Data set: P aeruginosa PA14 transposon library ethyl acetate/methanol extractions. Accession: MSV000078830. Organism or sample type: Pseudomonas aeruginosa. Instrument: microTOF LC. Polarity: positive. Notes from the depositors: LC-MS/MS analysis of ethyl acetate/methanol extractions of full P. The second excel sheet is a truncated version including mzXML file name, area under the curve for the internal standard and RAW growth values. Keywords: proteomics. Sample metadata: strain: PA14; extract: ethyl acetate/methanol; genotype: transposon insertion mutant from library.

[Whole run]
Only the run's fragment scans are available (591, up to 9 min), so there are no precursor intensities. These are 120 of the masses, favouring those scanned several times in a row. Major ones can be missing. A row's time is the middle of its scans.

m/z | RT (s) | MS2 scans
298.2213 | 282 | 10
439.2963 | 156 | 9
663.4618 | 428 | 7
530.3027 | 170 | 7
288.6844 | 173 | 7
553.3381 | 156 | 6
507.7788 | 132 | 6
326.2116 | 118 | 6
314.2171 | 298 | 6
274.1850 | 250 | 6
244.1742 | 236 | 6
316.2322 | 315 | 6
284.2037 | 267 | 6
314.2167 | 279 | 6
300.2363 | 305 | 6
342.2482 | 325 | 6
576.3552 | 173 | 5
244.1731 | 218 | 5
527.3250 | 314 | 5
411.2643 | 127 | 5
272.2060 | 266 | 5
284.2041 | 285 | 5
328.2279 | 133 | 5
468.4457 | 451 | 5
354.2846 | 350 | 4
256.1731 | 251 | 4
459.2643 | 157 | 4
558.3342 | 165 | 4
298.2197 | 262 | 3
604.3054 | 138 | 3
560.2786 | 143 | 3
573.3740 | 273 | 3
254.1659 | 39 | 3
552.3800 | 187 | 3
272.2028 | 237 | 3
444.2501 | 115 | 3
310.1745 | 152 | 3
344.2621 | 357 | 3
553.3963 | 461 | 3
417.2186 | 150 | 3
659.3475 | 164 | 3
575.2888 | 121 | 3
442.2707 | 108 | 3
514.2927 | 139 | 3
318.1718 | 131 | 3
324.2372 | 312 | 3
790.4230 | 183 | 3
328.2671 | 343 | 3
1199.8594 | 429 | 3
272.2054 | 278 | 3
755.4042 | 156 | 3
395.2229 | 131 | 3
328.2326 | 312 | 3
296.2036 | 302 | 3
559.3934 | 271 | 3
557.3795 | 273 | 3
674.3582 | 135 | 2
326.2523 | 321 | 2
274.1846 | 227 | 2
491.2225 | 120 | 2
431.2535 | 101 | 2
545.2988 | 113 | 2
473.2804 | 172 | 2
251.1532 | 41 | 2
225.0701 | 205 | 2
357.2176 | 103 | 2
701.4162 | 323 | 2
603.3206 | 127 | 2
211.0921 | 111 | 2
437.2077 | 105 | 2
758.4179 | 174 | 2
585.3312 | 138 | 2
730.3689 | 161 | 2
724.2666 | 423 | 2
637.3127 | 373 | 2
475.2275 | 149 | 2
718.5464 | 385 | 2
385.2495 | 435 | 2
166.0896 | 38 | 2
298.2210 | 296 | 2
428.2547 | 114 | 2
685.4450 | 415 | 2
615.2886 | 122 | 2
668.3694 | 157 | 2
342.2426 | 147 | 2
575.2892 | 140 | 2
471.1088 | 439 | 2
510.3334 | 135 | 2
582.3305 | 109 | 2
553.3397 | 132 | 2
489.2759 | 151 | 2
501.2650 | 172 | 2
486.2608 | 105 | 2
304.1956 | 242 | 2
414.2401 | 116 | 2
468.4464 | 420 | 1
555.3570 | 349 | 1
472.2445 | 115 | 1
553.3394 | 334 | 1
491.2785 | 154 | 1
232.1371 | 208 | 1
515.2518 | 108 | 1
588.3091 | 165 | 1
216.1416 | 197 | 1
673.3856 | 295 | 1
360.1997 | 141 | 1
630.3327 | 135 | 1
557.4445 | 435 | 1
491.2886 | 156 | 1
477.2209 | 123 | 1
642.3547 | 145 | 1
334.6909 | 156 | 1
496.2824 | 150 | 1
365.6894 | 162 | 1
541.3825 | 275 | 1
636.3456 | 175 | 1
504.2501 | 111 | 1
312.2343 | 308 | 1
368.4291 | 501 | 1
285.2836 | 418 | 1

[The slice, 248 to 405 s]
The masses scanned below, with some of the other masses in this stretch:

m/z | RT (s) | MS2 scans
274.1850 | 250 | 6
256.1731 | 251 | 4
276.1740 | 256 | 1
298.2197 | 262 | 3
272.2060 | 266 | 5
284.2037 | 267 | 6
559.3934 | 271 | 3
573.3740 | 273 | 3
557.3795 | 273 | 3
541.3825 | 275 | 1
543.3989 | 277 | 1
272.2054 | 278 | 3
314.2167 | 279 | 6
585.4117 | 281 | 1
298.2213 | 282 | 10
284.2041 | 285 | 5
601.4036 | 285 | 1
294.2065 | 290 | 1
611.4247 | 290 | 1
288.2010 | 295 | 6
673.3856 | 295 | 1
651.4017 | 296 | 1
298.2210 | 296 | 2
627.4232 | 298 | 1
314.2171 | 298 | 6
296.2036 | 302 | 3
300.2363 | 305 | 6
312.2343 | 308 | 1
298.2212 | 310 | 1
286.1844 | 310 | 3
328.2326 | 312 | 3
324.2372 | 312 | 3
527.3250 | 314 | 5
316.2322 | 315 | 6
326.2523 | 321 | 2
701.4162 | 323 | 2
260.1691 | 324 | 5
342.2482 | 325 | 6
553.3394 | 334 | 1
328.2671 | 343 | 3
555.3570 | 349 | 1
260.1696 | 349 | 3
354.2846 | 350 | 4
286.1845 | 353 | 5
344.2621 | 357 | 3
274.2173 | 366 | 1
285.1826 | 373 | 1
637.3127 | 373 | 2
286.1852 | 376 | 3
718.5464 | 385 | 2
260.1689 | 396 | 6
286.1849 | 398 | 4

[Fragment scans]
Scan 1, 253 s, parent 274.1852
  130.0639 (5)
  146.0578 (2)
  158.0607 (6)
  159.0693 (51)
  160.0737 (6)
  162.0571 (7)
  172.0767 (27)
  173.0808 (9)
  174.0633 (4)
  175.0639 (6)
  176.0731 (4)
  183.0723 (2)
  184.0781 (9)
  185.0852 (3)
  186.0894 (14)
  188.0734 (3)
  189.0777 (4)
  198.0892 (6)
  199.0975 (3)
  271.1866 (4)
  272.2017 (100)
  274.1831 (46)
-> Probably not a sample metabolite as such: calcium adduct ion, CaC16H28N+.

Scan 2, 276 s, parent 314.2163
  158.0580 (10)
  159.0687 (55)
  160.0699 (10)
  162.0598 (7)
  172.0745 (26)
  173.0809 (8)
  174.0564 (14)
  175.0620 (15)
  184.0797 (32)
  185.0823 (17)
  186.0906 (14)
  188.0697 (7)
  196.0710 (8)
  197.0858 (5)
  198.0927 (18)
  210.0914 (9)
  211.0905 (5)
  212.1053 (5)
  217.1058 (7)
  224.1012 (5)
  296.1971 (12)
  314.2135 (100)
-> Likely formula C20H27NO2 ([M+H]+, ion C20H28NO2+).
Assigned peaks: 314.2135: C20H28NO2+ (precursor) | 212.1053: C14H14NO+ | 198.0927: C13H12NO+ | 188.0697: C11H10NO2+ | 186.0906: C12H12NO+ | 174.0564: C10H8NO2+ | 172.0745: C11H10NO+

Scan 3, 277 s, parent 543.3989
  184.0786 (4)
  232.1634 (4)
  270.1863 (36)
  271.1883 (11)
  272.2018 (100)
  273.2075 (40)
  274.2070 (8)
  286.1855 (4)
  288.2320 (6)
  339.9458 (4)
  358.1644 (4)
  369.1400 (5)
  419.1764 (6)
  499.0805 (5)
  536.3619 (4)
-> Best ion formula, uncertain: C36H51N2O2+.
Assigned peaks: 288.2320: C19H30NO+ | 272.2018: C18H26NO+ | 270.1863: C18H24NO+

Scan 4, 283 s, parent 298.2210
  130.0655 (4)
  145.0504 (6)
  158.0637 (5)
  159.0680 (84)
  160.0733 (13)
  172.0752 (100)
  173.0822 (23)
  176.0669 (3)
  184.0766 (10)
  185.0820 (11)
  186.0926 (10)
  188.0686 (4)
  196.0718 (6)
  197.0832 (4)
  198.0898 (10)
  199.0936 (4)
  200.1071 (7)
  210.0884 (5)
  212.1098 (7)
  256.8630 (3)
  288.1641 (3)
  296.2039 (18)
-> [M+H]+ of C20H27NO; a weak lead is CCCCCCCCC=CCc1cc(=O)c2ccccc2[nH]1 or something close to it. Class: Quinolines and derivatives.
Assigned peaks: 200.1071: C13H14NO+ | 198.0898: C13H12NO+ | 186.0926: C12H12NO+ | 184.0766: C12H10NO+ | 172.0752: C11H10NO+ | 130.0655: C9H8N+

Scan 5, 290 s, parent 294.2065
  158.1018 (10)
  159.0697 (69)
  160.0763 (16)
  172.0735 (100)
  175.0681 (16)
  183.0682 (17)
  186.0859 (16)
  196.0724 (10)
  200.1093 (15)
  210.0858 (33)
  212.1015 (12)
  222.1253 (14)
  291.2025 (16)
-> Best ion formula, uncertain: C15H29NNaO3+. This ion alone may not settle the call. Some main peaks are unassigned, so the spectrum may be mixed.

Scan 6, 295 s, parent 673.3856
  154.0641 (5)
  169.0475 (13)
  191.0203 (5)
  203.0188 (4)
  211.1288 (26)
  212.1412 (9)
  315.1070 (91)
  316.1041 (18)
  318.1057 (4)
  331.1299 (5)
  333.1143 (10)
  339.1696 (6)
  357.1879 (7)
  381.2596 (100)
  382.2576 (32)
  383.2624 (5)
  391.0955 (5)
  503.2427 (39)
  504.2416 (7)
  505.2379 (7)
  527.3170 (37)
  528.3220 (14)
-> [M+Na]+ of C32H58O13; a weak lead is Rha-Rha-C10-C10, CCCCCCCC(CC(=O)O)OC(=O)CC(CCCCCCC)OC1OC(C)C(O)C(O)C1OC1OC(C)C(O)C(O)C1O or something close to it. Class: Fatty Acyls.
Assigned peaks: 527.3170: C26H48NaO9+ | 211.1288: C10H20NaO3+ | 203.0188: C7H7O7+ | 191.0203: C6H7O7+

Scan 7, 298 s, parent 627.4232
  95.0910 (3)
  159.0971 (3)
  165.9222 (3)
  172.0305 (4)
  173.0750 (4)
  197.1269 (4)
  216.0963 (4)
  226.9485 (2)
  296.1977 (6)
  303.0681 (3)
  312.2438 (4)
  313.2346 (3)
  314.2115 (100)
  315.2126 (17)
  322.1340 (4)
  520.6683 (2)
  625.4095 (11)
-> Best ion formula, uncertain: C40H55N2O4+. This scan alone may not settle the call.
Assigned peaks: 314.2115: C20H28NO2+ | 197.1269: C10H17N2O2+

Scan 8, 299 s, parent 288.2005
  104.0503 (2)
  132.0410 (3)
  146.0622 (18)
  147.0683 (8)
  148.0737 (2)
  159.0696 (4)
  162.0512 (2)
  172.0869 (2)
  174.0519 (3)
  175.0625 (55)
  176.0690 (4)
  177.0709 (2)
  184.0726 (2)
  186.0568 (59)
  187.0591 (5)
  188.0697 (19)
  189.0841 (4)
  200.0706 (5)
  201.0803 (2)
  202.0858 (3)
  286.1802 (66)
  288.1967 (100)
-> Probably not a sample metabolite as such: calcium adduct ion, CaC17H30N+.

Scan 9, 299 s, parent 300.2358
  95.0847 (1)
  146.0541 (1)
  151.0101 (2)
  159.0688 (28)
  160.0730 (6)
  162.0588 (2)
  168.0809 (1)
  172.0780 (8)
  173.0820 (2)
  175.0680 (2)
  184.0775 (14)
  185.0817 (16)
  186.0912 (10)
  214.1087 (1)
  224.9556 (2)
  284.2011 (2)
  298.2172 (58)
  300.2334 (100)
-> The ion is C20H30NO+.

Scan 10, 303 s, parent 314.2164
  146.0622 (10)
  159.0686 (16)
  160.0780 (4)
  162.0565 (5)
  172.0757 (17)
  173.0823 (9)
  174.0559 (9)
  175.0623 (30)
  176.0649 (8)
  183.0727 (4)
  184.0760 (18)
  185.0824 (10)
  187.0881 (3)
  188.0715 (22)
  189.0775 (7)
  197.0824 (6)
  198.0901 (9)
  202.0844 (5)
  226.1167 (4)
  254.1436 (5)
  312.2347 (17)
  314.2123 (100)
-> Likely metal adduct ion. This scan alone may not settle the call.

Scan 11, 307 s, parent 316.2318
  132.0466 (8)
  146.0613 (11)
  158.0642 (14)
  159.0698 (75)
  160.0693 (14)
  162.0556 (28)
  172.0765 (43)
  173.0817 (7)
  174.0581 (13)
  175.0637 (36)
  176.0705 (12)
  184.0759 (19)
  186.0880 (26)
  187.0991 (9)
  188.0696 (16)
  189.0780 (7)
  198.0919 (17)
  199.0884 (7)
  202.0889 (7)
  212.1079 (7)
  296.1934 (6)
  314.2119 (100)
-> Likely formula C20H29NO2 ([M+H]+, ion C20H30NO2+).

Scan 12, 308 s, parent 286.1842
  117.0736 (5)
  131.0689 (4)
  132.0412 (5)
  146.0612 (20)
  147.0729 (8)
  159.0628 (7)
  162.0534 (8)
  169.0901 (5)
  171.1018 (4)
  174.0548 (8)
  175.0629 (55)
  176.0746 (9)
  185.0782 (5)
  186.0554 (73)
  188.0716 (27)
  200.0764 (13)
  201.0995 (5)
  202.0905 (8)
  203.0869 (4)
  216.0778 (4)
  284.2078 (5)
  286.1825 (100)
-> Probably not a sample metabolite as such: calcium adduct ion, CaC17H28N+.

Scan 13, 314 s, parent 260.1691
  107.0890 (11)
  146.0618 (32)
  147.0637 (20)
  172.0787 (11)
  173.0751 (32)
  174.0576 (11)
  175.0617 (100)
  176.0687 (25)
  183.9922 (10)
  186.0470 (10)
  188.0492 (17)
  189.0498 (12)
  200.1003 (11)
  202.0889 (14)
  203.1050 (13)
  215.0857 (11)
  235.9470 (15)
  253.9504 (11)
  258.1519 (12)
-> Probably not a sample metabolite as such: calcium adduct ion, CaC15H26N+. This scan alone may not settle the call.

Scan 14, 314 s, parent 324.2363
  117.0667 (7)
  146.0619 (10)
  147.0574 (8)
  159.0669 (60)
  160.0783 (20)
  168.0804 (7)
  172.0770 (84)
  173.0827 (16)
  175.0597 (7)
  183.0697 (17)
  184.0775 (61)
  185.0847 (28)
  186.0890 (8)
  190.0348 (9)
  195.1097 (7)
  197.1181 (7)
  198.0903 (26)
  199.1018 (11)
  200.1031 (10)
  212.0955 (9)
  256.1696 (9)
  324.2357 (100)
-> Best ion formula, uncertain: C22H30NO+.
Assigned peaks: 324.2357: C22H30NO+ (precursor) | 256.1696: C17H22NO+ | 198.0903: C13H12NO+ | 184.0775: C12H10NO+ | 172.0770: C11H10NO+ | 168.0804: C12H10N+

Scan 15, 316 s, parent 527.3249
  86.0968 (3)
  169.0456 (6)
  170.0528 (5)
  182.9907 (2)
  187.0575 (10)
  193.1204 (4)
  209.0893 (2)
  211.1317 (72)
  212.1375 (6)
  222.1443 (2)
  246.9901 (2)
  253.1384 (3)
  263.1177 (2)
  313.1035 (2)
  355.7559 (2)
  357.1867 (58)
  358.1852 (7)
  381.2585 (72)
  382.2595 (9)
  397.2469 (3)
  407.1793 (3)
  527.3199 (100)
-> [M+Na]+ of C26H48O9; probably Rha-C10-C10, CCCCCCCC(CC(=O)O)OC(=O)CC(CCCCCCC)OC1OC(C)C(O)C(O)C1O or a near isomer.
Assigned peaks: 527.3199: C26H48NaO9+ (precursor) | 381.2585: C20H38NaO5+ | 187.0575: C6H12NaO5+ | 169.0456: C6H10NaO4+

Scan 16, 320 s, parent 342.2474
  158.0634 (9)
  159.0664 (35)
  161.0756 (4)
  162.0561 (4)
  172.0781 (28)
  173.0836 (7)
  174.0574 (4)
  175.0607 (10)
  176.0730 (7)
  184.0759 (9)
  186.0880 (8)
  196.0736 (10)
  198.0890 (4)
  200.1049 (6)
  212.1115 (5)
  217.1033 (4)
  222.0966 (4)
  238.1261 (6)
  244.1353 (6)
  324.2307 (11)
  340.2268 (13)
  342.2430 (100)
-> Likely formula C22H31NO2 ([M+H]+, ion C22H32NO2+).

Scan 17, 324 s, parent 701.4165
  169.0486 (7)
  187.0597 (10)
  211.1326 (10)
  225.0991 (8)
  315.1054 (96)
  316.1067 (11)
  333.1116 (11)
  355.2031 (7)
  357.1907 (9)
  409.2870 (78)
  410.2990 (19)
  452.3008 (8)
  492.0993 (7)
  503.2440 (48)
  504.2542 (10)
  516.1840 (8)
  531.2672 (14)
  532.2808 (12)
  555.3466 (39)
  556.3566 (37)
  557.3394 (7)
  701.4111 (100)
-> [M+Na]+ of C34H62O13; a weak lead is CCCCCCCCCC(CC(=O)O)OC(=O)CC(CCCCCCC)OC1OC(C)C(O)C(O)C1OC1OC(C)C(O)C(O)C1O or something close to it.
Structure candidates for C34H62O13 [M+Na]+, most likely first: CCCCCCCCCC(CC(=O)O)OC(=O)CC(CCCCCCC)OC1OC(C)C(O)C(O)C1OC1OC(C)C(O)C(O)C1O, p=38% | other, p=62%
Assigned peaks: 701.4111: C34H62NaO13+ (precursor) | 555.3466: C28H52NaO9+ | 225.0991: C8H17O7+

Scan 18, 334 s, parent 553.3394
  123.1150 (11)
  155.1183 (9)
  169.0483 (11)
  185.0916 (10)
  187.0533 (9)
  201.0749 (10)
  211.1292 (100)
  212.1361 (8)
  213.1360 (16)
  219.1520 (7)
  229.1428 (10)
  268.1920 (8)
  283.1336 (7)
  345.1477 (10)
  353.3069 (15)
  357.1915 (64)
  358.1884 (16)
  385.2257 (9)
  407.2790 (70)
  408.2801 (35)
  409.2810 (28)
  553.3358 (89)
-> Likely formula C28H50O9 ([M+Na]+, ion C28H50NaO9+). This scan alone may not settle the call.
Structure candidates for C28H50O9 [M+Na]+, most likely first: CCCCCCC=CCC(CC(=O)OC(CCCCCCC)CC(=O)O)OC1OC(C)C(O)C(O)C1O, p=15% | CCCCCCCC=CC(CC(=O)O)OC(=O)CC(CCCCCCC)OC1OC(C)C(O)C(O)C1O (in silico), p=5% | other, p=80%
Assigned peaks: 553.3358: C28H50NaO9+ (precursor) | 409.2810: C20H41O8+ | 385.2257: C20H33O7+ | 353.3069: C22H41O3+ | 211.1292: C10H20NaO3+ | 185.0916: C11H14NaO+

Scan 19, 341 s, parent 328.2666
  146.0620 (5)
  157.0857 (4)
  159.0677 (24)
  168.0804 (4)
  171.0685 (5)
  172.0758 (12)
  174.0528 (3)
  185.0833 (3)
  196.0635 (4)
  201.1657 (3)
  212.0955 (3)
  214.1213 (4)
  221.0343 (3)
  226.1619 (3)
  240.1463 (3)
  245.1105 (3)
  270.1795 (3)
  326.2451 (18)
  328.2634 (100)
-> Best ion formula, uncertain: C22H34NO+. This scan alone may not settle the call.

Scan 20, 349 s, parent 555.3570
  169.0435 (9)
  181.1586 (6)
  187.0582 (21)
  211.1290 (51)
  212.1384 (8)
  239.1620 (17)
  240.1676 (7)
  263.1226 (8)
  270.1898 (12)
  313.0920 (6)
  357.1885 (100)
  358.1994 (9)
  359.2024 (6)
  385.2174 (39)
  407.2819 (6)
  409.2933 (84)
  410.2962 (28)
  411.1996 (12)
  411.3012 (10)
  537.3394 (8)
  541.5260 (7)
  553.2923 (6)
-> [M+Na]+ of C28H52O9; a weak lead is CCCCCCCCCC(CC(=O)O)OC(=O)CC(CCCCCCC)OC1OC(C)C(O)C(O)C1O or something close to it.
Structure candidates for C28H52O9 [M+Na]+, most likely first: CCCCCCCCCC(CC(=O)O)OC(=O)CC(CCCCCCC)OC1OC(C)C(O)C(O)C1O, p=41% | CCCCCCCCCC(CC(=O)OC(CCCCCCC)CC(=O)O)OC1OC(C)C(O)C(O)C1O, p=14% | other, p=45%
Assigned peaks: 537.3394: C28H50NaO8+ | 411.1996: C19H32NaO8+ | 409.2933: C22H42NaO5+ | 313.0920: C12H18NaO8+ | 263.1226: C13H20NaO4+ | 211.1290: C10H20NaO3+ | 181.1586: C12H21O+

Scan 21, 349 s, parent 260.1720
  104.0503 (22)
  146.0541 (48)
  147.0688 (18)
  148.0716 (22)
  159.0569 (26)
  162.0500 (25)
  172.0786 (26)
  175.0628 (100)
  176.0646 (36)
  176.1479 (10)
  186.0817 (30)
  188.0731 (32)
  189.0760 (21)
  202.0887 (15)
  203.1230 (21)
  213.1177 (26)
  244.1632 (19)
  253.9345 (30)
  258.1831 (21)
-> Probably not a sample metabolite as such: calcium adduct ion, CaC15H26N+. This scan alone may not settle the call.

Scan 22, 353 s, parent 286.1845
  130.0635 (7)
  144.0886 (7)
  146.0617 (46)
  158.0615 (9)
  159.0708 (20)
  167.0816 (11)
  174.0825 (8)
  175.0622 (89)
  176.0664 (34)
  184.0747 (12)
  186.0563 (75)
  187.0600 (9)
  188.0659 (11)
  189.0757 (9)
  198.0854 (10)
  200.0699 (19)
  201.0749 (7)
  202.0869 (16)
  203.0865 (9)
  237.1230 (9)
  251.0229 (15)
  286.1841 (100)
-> Probably not a sample metabolite as such: calcium adduct ion, CaC15H29NNa+.

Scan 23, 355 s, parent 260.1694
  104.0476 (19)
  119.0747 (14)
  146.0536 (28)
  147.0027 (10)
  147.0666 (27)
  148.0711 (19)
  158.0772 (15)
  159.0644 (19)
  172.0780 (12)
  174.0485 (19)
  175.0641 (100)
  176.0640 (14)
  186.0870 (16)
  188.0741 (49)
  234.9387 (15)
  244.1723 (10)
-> Probably not a sample metabolite as such: calcium adduct ion, CaC15H26N+. This scan alone may not settle the call.

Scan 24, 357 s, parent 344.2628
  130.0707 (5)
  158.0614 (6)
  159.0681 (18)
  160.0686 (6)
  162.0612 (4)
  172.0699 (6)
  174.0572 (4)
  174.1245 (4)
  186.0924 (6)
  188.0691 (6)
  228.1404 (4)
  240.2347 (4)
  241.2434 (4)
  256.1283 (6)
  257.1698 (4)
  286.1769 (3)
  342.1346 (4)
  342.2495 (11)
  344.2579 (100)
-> Best ion formula, uncertain: C22H34NO2+. This scan alone may not settle the call.

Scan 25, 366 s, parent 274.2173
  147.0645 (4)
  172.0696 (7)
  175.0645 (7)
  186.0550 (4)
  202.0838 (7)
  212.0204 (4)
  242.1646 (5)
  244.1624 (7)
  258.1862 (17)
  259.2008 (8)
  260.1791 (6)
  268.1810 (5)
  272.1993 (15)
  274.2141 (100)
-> Best ion formula, uncertain: C18H28NO+. This scan alone may not settle the call.

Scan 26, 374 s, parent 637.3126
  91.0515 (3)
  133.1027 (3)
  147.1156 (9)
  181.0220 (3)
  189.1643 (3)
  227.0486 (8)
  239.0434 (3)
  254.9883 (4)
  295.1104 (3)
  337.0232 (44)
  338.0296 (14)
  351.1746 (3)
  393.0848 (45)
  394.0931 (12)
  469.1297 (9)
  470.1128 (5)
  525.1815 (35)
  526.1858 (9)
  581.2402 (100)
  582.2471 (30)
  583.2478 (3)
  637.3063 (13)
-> Best ion formula, uncertain: C33H51O8P2+. This scan alone may not settle the call.
Structure candidates for C33H50O8P2 [M+H]+, most likely first: CC(C)(C)c1ccc(OP2(=O)OCC3(CO2)COP(=O)(Oc2ccc(C(C)(C)C)cc2C(C)(C)C)OC3)c(C(C)(C)C)c1, p=30% | other, p=70%
Assigned peaks: 637.3063: C33H51O8P2+ (precursor) | 581.2402: C29H43O8P2+ | 525.1815: C25H35O8P2+ | 393.0848: C15H23O8P2+ | 147.1156: C11H15+

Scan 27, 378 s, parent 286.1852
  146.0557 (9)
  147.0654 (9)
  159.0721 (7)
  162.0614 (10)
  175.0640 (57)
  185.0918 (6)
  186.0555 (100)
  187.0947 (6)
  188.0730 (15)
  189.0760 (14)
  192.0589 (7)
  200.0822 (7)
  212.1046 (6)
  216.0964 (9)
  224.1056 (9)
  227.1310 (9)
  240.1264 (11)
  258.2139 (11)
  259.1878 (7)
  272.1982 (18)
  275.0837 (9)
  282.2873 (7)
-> Probably not a sample metabolite as such: calcium adduct ion, CaC15H29NNa+. This scan alone may not settle the call.

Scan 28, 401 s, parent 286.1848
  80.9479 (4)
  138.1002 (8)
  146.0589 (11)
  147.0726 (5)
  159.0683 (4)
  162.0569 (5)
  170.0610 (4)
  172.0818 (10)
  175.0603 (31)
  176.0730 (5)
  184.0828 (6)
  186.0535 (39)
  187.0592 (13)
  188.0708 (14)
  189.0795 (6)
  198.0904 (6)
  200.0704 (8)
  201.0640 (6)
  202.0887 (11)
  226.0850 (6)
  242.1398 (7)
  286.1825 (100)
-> Probably not a sample metabolite as such: calcium adduct ion, CaC15H29NNa+.

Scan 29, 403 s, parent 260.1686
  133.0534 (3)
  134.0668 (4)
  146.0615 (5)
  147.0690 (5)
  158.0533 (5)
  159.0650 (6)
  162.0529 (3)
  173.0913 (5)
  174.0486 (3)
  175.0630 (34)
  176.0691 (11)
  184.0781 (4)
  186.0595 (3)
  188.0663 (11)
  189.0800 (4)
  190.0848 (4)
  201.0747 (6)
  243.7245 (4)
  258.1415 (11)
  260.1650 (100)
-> Probably not a sample metabolite as such: calcium adduct ion, CaC15H26N+. This scan alone may not settle the call.

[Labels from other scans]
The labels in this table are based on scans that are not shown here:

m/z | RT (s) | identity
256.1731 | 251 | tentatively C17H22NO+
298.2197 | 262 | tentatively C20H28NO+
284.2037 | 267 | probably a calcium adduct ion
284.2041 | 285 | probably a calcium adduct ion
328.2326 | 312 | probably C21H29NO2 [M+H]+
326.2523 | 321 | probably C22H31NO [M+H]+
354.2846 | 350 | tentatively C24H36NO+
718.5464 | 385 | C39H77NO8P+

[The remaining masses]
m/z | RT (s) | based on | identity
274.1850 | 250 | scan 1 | probably a calcium adduct ion
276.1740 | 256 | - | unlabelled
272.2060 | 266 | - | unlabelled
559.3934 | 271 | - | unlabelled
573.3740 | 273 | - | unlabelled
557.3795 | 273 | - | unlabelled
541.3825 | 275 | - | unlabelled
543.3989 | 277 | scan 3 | tentatively C36H51N2O2+
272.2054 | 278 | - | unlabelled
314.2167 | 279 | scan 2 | probably C20H27NO2 [M+H]+
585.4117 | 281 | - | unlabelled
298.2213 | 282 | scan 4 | tentatively CCCCCCCCC=CCc1cc(=O)c2ccccc2[nH]1 or an isomer, C20H27NO [M+H]+
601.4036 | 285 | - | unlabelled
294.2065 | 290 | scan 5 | tentatively C15H29NNaO3+ (the spectrum may be mixed)
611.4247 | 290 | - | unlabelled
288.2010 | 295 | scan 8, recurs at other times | probably a calcium adduct ion (perhaps background, or a peak's tail)
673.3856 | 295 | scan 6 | tentatively Rha-Rha-C10-C10 or an isomer, C32H58O13 [M+Na]+
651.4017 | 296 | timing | probably [M+H]+ of the molecule that gives 673.3856 (tentatively Rha-Rha-C10-C10 or an isomer)
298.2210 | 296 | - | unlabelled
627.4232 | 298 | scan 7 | tentatively C40H55N2O4+
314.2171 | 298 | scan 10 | probably a metal adduct ion
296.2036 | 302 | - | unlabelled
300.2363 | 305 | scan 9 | probably C20H30NO+
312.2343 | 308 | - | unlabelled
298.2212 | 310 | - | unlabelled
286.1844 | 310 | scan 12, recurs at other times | probably a calcium adduct ion (perhaps background, or a peak's tail)
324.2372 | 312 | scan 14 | tentatively C22H30NO+
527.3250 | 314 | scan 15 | likely Rha-C10-C10 or an isomer, C26H48O9 [M+Na]+
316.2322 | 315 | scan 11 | probably C20H29NO2 [M+H]+
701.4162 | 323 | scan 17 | tentatively CCCCCCCCCC(CC(=O)O)OC(=O)CC(CCCCCCC)OC1OC(C)C(O)C(O)C1OC1OC(C)C(O)C(O)C1O or an isomer, C34H62O13 [M+Na]+
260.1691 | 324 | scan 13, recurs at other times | probably a calcium adduct ion (perhaps background, or a peak's tail)
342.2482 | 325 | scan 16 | probably C22H31NO2 [M+H]+
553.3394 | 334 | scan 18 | probably C28H50O9 [M+Na]+
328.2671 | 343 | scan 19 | tentatively C22H34NO+
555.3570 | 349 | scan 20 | tentatively CCCCCCCCCC(CC(=O)O)OC(=O)CC(CCCCCCC)OC1OC(C)C(O)C(O)C1O or an isomer, C28H52O9 [M+Na]+
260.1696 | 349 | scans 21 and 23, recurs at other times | probably a calcium adduct ion (perhaps background, or a peak's tail)
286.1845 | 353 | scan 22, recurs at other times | probably a calcium adduct ion (perhaps background, or a peak's tail)
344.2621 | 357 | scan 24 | tentatively C22H34NO2+
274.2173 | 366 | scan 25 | tentatively C18H28NO+
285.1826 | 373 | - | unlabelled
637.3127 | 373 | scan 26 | tentatively C33H51O8P2+
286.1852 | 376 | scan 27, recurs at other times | probably a calcium adduct ion (perhaps background, or a peak's tail)
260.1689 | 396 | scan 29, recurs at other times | probably a calcium adduct ion (perhaps background, or a peak's tail)
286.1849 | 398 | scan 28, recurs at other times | probably a calcium adduct ion (perhaps background, or a peak's tail)

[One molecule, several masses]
- At 295 s, 2 masses probably come from one molecule, tentatively Rha-Rha-C10-C10 or an isomer (C32H58O13): 673.3856 [M+Na]+ and 651.4017 [M+H]+.